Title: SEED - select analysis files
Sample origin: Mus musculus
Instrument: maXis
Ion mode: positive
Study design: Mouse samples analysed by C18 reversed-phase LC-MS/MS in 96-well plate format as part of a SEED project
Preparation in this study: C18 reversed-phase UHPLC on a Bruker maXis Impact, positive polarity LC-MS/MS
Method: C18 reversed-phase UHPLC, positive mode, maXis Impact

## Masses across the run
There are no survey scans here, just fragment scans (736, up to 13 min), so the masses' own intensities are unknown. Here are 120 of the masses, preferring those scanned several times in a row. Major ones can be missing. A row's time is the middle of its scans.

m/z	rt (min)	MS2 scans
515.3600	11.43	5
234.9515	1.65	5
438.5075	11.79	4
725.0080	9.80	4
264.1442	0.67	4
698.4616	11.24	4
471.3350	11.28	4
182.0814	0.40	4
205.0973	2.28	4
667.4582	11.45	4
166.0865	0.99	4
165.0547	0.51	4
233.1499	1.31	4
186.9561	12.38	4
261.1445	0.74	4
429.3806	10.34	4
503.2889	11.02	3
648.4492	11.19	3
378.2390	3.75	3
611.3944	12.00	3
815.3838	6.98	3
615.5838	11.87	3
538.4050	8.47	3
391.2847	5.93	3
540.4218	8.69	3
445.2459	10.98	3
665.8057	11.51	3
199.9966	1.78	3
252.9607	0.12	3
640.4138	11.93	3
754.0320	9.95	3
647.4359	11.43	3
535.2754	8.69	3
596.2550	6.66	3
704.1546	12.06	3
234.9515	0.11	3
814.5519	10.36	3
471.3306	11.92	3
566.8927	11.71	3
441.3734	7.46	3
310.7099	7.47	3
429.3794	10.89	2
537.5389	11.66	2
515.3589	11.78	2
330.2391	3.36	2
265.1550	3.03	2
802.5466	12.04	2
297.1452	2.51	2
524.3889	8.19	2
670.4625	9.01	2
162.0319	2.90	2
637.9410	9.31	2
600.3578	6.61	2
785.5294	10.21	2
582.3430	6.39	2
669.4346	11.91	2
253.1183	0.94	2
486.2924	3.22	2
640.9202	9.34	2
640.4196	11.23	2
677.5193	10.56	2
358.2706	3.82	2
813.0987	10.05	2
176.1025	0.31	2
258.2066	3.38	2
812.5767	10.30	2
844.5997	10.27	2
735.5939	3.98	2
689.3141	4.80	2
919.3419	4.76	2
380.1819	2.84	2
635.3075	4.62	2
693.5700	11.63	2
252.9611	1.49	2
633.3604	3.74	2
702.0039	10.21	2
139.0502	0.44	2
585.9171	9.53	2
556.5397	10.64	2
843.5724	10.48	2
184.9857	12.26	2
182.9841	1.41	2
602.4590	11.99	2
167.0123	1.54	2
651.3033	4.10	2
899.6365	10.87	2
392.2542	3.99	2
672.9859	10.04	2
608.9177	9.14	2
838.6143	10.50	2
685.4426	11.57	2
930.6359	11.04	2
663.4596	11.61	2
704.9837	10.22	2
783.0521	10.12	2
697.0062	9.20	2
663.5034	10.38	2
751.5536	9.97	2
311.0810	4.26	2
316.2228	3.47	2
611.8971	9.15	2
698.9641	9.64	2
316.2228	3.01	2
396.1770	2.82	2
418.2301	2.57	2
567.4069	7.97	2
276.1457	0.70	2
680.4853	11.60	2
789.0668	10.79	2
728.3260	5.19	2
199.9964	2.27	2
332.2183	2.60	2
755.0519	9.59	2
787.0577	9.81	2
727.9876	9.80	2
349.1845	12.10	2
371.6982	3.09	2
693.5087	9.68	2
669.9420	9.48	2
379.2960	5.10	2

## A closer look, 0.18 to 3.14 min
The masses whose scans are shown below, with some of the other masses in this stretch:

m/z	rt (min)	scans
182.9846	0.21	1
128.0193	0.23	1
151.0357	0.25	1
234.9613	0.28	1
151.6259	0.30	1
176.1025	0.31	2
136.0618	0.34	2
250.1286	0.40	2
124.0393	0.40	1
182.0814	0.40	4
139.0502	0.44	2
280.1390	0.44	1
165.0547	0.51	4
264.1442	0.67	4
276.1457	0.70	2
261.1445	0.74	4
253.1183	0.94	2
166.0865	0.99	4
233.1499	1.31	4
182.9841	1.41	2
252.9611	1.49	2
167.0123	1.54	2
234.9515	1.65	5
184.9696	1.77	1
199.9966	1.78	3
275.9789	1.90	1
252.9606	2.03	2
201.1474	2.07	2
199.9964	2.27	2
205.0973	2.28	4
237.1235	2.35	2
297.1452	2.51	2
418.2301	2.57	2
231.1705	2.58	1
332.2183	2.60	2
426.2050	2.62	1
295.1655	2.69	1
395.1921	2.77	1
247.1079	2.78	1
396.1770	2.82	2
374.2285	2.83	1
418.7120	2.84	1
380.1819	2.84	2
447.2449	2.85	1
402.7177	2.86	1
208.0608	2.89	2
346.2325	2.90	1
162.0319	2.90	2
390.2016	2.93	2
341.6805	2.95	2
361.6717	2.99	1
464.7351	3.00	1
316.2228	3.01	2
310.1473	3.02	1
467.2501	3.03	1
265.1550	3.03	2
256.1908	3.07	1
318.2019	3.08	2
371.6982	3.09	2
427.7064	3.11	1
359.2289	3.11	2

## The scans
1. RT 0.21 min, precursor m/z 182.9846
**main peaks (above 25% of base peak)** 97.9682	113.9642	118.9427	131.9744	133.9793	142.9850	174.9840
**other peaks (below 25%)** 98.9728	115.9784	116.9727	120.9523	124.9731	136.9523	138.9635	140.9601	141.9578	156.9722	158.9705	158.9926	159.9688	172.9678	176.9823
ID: Reads as inorganic or metal-containing ion.

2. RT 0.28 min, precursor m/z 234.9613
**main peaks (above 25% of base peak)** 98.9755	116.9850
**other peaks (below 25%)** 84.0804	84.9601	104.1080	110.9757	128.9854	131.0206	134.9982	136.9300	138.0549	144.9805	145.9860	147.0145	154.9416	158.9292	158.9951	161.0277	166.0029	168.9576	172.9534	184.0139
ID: No annotation.

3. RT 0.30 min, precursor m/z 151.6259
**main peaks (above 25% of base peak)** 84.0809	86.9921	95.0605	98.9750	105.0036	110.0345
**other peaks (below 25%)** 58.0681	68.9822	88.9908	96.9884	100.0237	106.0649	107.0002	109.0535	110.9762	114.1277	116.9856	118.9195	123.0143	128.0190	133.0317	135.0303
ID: Not annotated.

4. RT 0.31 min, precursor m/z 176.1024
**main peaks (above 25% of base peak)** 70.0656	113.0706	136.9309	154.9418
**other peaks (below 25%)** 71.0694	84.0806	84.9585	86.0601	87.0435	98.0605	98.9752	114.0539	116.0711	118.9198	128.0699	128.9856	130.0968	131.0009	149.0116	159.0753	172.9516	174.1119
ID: Tentatively Citrulline, NC(=O)NCCCC(N)C(=O)O (C6H13N3O3, [M+H]+). Class: Carboxylic acids and derivatives.
Possible structures for C6H13N3O3 [M+H]+ (probability): Citrulline, NC(=O)NCCCC(N)C(=O)O (0.61); something else (0.39)

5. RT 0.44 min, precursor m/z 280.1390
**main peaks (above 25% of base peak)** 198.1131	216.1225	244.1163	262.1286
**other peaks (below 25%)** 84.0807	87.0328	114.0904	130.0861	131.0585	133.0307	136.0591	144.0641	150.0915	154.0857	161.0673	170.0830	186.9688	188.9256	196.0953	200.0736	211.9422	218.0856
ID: C11H22NO7+; most likely C11H21NO7 as [M+H]+. No structure assigned. This scan alone may not settle the call.
Possible structures for C11H21NO7 [M+H]+ (probability): O=CC(NCCCCC(=O)O)C(O)C(O)C(O)CO (0.09); O=C(O)CCCCNCC(=O)C(O)C(O)C(O)CO (0.04); CC(C)C(NC(C=O)C(O)C(O)C(O)CO)C(=O)O (0.04); something else (0.83)

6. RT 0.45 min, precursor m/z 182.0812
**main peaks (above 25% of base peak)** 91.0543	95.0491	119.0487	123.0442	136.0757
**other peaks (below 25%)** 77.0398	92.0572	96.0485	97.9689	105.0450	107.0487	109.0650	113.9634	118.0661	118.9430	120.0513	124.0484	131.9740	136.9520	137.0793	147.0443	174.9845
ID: Losses: CH2O2 (formic acid (or H2O + CO)) to 136.0757. Characteristic ions: 136.0757 tyrosine immonium, 91.0543 benzyl/tropylium. Tyrosine, C9H11NO3, [M+H]+, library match (level 2). SMILES NC(Cc1ccc(O)cc1)C(=O)O. Belongs to Organic acids and derivatives > Carboxylic acids and derivatives.

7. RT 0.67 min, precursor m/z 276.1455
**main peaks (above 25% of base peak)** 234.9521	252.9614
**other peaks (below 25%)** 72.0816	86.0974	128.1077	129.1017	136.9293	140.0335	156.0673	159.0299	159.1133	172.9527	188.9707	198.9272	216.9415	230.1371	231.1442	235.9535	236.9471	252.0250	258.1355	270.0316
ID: Small ions: 159.1133 C7H15N2O2+.

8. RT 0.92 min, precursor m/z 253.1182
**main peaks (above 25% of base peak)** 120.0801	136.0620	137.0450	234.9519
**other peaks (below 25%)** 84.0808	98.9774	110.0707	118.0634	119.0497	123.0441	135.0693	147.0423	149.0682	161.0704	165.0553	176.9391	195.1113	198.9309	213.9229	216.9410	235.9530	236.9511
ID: Ion formula C12H17N2O4+; adduct and structure open. This scan alone may not settle the call. Some main peaks are unassigned, so the spectrum may be mixed.

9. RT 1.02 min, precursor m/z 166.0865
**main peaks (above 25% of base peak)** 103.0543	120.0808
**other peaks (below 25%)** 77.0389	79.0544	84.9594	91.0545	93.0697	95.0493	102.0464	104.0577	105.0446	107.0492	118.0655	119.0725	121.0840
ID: Assigned ions: 120.0808 C8H10N+, 103.0543 C8H7+, 93.0697 C7H9+, 91.0545 C7H7+. Neutral formula C9H11NO2 ([M+H]+); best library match Phenylalanine, SMILES NC(Cc1ccccc1)C(=O)O. Belongs to Organic acids and derivatives > Carboxylic acids and derivatives.

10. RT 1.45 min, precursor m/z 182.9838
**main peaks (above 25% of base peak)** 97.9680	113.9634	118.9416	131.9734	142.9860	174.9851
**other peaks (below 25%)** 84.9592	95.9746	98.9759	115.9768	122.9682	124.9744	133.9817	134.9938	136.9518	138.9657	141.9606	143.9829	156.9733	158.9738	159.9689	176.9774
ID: Reads as inorganic or metal-containing ion.

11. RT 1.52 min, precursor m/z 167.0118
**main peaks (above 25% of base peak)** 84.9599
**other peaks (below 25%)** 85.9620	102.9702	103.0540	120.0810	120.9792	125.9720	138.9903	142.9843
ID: Reads as inorganic or metal-containing ion.

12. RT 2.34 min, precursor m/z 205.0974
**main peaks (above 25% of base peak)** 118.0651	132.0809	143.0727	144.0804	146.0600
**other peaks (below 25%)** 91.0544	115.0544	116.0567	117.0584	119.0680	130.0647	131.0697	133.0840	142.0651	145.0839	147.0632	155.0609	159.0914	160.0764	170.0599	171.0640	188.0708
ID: Assigned ions: 146.0600 C9H8NO+, 144.0804 C10H10N+, 142.0651 C10H8N+, 132.0809 C9H10N+, 118.0651 C8H8N+, 115.0544 C9H7+. Tryptophan, C11H12N2O2, [M+H]+, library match (level 2). SMILES NC(Cc1c[nH]c2ccccc12)C(=O)O. Class: Organoheterocyclic compounds / Indoles and derivatives.

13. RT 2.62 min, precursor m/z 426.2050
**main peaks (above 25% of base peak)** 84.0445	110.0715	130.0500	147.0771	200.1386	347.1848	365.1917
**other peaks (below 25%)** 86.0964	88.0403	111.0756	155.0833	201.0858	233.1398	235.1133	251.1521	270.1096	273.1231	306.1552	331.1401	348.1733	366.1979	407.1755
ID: Small ions: 130.0500 C5H8NO3+, 110.0715 C5H8N3+, 86.0964 C5H12N+, 84.0445 C4H6NO+. Often a marker: 110.0715 (histidine immonium), 84.0445 (glutamate or glutamine fragment); isomers are possible.

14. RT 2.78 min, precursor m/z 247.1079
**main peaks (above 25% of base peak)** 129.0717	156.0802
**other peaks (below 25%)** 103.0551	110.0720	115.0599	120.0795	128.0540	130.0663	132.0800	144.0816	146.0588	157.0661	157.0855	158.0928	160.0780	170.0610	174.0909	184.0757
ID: Best ion formula, uncertain: C13H15N2O3+. The call may need more than this one scan.

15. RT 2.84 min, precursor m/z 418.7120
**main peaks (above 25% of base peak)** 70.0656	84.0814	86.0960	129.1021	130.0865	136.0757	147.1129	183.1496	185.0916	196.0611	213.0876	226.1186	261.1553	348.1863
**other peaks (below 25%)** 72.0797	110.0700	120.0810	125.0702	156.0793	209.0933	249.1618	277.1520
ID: Small ions: 147.1129 C6H15N2O2+, 136.0757 C8H10NO+, 129.1021 C6H13N2O+, 86.0960 C5H12N+, 70.0656 C4H8N+. Often a marker: 136.0757 (tyrosine immonium), 86.0960 (leucine or isoleucine immonium), 70.0656 (proline immonium); isomers are possible.

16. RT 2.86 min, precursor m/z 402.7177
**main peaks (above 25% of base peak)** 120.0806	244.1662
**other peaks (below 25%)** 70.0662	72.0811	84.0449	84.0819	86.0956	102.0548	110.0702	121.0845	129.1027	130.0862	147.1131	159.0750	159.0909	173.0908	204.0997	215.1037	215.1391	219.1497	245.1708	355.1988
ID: Small ions: 147.1131 C6H15N2O2+, 130.0862 C6H12NO2+, 129.1027 C6H13N2O+, 120.0806 C8H10N+, 84.0449 C4H6NO+. Often a marker: 120.0806 (phenylalanine immonium); isomers are possible.

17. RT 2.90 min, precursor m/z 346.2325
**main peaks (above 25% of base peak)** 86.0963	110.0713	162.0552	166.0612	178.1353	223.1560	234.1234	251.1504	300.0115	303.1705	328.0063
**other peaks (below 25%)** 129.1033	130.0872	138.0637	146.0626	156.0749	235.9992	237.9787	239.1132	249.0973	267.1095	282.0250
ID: Best ion formula, uncertain: C16H32N3O5+. This scan alone may not settle the call.

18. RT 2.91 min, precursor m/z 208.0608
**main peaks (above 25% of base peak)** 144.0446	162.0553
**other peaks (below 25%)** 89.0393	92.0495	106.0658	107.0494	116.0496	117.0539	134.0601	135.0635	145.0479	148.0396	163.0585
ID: C10H10NO4+; most likely C10H9NO4 as [M+H]+. No structure assigned. Class: Indoles and derivatives.
Possible structures for C10H9NO4 [M+H]+ (probability): 2-(7-hydroxy-2-oxo-1,3-dihydroindol-3-yl)acetic acid, O=C(O)CC1C(=O)Nc2c(O)cccc21 (0.14); 2-(6-hydroxy-2-oxo-1,3-dihydroindol-3-yl)acetic acid, O=C(O)CC1C(=O)Nc2cc(O)ccc21 (0.05); 2-(5-hydroxy-2-oxo-1,3-dihydroindol-3-yl)acetic acid, O=C(O)CC1C(=O)Nc2ccc(O)cc21 (in silico) (0.03); something else (0.78)

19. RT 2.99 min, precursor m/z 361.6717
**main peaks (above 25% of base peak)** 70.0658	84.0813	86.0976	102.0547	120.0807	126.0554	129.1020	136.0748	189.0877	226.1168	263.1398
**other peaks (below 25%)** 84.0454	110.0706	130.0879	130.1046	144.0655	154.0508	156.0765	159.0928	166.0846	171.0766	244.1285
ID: Small ions: 129.1020 C6H13N2O+, 126.0554 C6H8NO2+, 120.0807 C8H10N+, 102.0547 C4H8NO2+, 84.0813 C5H10N+. Often a marker: 120.0807 (phenylalanine immonium), 84.0813 (lysine or pipecolate immonium); isomers are possible.

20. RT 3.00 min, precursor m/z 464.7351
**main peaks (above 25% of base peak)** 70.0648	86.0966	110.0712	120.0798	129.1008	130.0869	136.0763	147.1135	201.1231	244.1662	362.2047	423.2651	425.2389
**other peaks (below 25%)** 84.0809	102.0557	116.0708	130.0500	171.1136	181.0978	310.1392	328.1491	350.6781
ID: Small ions: 130.0500 C5H8NO3+, 110.0712 C5H8N3+, 86.0966 C5H12N+, 84.0809 C5H10N+, 70.0648 C4H8N+. Often a marker: 110.0712 (histidine immonium), 86.0966 (leucine or isoleucine immonium), 84.0809 (lysine or pipecolate immonium); isomers are possible.

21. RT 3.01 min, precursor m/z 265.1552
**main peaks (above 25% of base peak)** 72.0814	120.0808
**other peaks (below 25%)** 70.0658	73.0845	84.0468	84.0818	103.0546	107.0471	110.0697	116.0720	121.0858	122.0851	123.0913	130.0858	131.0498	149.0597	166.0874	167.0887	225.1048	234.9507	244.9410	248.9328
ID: C14H21N2O3+; most likely C14H20N2O3 as [M+H]+. No structure assigned. Class: Carboxylic acids and derivatives.
Possible structures for C14H20N2O3 [M+H]+ (probability): Valylphenylalanine, CC(C)C(N)C(=O)NC(Cc1ccccc1)C(=O)O (0.10); something else (0.90)

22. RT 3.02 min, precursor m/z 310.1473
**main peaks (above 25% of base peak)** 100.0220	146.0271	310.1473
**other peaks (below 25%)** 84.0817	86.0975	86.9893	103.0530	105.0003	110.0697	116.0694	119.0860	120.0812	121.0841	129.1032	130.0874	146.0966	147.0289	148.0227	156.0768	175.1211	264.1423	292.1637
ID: C16H24NO3S+; most likely C16H23NO3S as [M+H]+. No structure assigned. This scan alone may not settle the call.
Possible structures for C16H23NO3S [M+H]+ (probability): CCC(C)(C)c1ccc(OCC2NC(C(=O)O)CS2)cc1 (0.21); Cc1ccc(C(C)(C)C)c(OCC2NC(C(=O)O)CS2)c1 (0.04); something else (0.75)

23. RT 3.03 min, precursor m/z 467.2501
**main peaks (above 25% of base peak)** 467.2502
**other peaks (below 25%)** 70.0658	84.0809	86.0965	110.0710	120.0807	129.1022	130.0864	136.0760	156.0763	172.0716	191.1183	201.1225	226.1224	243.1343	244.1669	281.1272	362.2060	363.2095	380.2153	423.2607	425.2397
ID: Best ion formula, uncertain: C22H35N4O7+. The call may need more than this one scan.

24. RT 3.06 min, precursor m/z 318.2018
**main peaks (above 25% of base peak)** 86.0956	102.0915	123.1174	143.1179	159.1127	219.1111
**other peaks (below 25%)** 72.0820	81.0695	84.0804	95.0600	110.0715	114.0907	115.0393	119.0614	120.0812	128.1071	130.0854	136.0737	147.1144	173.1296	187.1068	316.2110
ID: C14H28N3O5+; most likely C14H27N3O5 as [M+H]+. No structure assigned. This scan alone may not settle the call.
Possible structures for C14H27N3O5 [M+H]+ (probability): Ser-Val-Leu, CC(C)CC(NC(=O)C(NC(=O)C(N)CO)C(C)C)C(=O)O (0.06); Ser-Val-Ile, CCC(C)C(NC(=O)C(NC(=O)C(N)CO)C(C)C)C(=O)O (0.04); Ser-Leu-Val, CC(C)CC(NC(=O)C(N)CO)C(=O)NC(C(=O)O)C(C)C (0.03); something else (0.87)

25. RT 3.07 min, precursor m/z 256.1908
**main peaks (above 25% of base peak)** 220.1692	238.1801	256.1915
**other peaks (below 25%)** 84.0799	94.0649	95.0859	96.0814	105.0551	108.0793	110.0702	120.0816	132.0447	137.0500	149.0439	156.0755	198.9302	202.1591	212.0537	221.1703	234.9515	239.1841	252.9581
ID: Best ion formula, uncertain: C14H26NO3+.

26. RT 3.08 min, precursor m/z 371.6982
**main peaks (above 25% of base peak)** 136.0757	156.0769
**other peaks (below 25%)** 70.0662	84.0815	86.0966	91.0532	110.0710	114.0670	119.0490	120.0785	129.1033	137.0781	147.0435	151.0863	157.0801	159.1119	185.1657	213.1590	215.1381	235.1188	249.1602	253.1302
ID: Small ions: 156.0769 C6H10N3O2+, 136.0757 C8H10NO+, 110.0710 C5H8N3+, 86.0966 C5H12N+. Often a marker: 136.0757 (tyrosine immonium), 110.0710 (histidine immonium); isomers are possible.

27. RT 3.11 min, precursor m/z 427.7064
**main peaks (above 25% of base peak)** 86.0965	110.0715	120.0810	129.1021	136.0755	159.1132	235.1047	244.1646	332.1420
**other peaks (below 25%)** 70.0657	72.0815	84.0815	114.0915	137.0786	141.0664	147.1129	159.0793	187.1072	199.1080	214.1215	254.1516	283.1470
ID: Small ions: 159.1132 C7H15N2O2+, 136.0755 C8H10NO+, 120.0810 C8H10N+, 110.0715 C5H8N3+, 86.0965 C5H12N+. Often a marker: 136.0755 (tyrosine immonium), 120.0810 (phenylalanine immonium), 110.0715 (histidine immonium); isomers are possible.

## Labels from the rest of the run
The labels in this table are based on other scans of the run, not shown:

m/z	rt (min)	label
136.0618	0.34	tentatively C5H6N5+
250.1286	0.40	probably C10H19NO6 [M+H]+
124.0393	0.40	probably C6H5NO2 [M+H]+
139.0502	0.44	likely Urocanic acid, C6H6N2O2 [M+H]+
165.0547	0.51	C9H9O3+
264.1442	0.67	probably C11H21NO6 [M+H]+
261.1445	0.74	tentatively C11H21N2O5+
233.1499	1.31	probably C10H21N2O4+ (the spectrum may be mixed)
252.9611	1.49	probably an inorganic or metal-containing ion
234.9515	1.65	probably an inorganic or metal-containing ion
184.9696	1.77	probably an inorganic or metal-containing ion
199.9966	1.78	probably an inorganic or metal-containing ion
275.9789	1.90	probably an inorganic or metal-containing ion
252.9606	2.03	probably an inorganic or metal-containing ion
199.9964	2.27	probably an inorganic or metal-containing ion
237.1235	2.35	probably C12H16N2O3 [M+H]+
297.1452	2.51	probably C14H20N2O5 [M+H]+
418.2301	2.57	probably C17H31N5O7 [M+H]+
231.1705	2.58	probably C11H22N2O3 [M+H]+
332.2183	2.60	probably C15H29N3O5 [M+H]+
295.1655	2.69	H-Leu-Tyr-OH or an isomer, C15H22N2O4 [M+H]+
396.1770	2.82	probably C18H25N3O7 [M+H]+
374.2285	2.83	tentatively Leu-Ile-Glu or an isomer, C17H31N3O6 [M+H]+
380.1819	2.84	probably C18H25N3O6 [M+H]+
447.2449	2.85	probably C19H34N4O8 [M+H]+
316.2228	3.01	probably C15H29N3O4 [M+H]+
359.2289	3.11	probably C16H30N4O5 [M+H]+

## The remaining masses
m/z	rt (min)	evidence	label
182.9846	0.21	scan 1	probably an inorganic or metal-containing ion
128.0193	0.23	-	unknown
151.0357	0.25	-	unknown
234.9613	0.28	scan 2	unknown
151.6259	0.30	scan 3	unknown
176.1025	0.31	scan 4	tentatively Citrulline, C6H13N3O3 [M+H]+
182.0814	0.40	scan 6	putatively Tyrosine, C9H11NO3 [M+H]+
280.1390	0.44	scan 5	probably C11H21NO7 [M+H]+
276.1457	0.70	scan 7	unknown
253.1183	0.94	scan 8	probably C12H17N2O4+ (the spectrum may be mixed)
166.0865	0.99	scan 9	putatively Phenylalanine, C9H11NO2 [M+H]+
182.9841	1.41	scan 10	probably an inorganic or metal-containing ion
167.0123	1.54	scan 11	probably an inorganic or metal-containing ion
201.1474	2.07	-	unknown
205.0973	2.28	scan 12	putatively Tryptophan, C11H12N2O2 [M+H]+
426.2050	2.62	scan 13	unknown
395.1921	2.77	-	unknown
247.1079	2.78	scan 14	tentatively C13H15N2O3+
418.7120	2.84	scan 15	unknown
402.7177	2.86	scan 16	unknown
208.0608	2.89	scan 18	probably C10H9NO4 [M+H]+
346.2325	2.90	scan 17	tentatively C16H32N3O5+
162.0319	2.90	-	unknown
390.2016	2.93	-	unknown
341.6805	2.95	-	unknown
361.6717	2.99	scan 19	unknown
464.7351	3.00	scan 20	unknown
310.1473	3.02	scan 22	probably C16H23NO3S [M+H]+
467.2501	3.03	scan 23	tentatively C22H35N4O7+
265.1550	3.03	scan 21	probably C14H20N2O3 [M+H]+
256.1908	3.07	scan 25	tentatively C14H26NO3+
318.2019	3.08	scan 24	probably C14H27N3O5 [M+H]+
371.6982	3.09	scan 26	unknown
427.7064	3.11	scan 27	unknown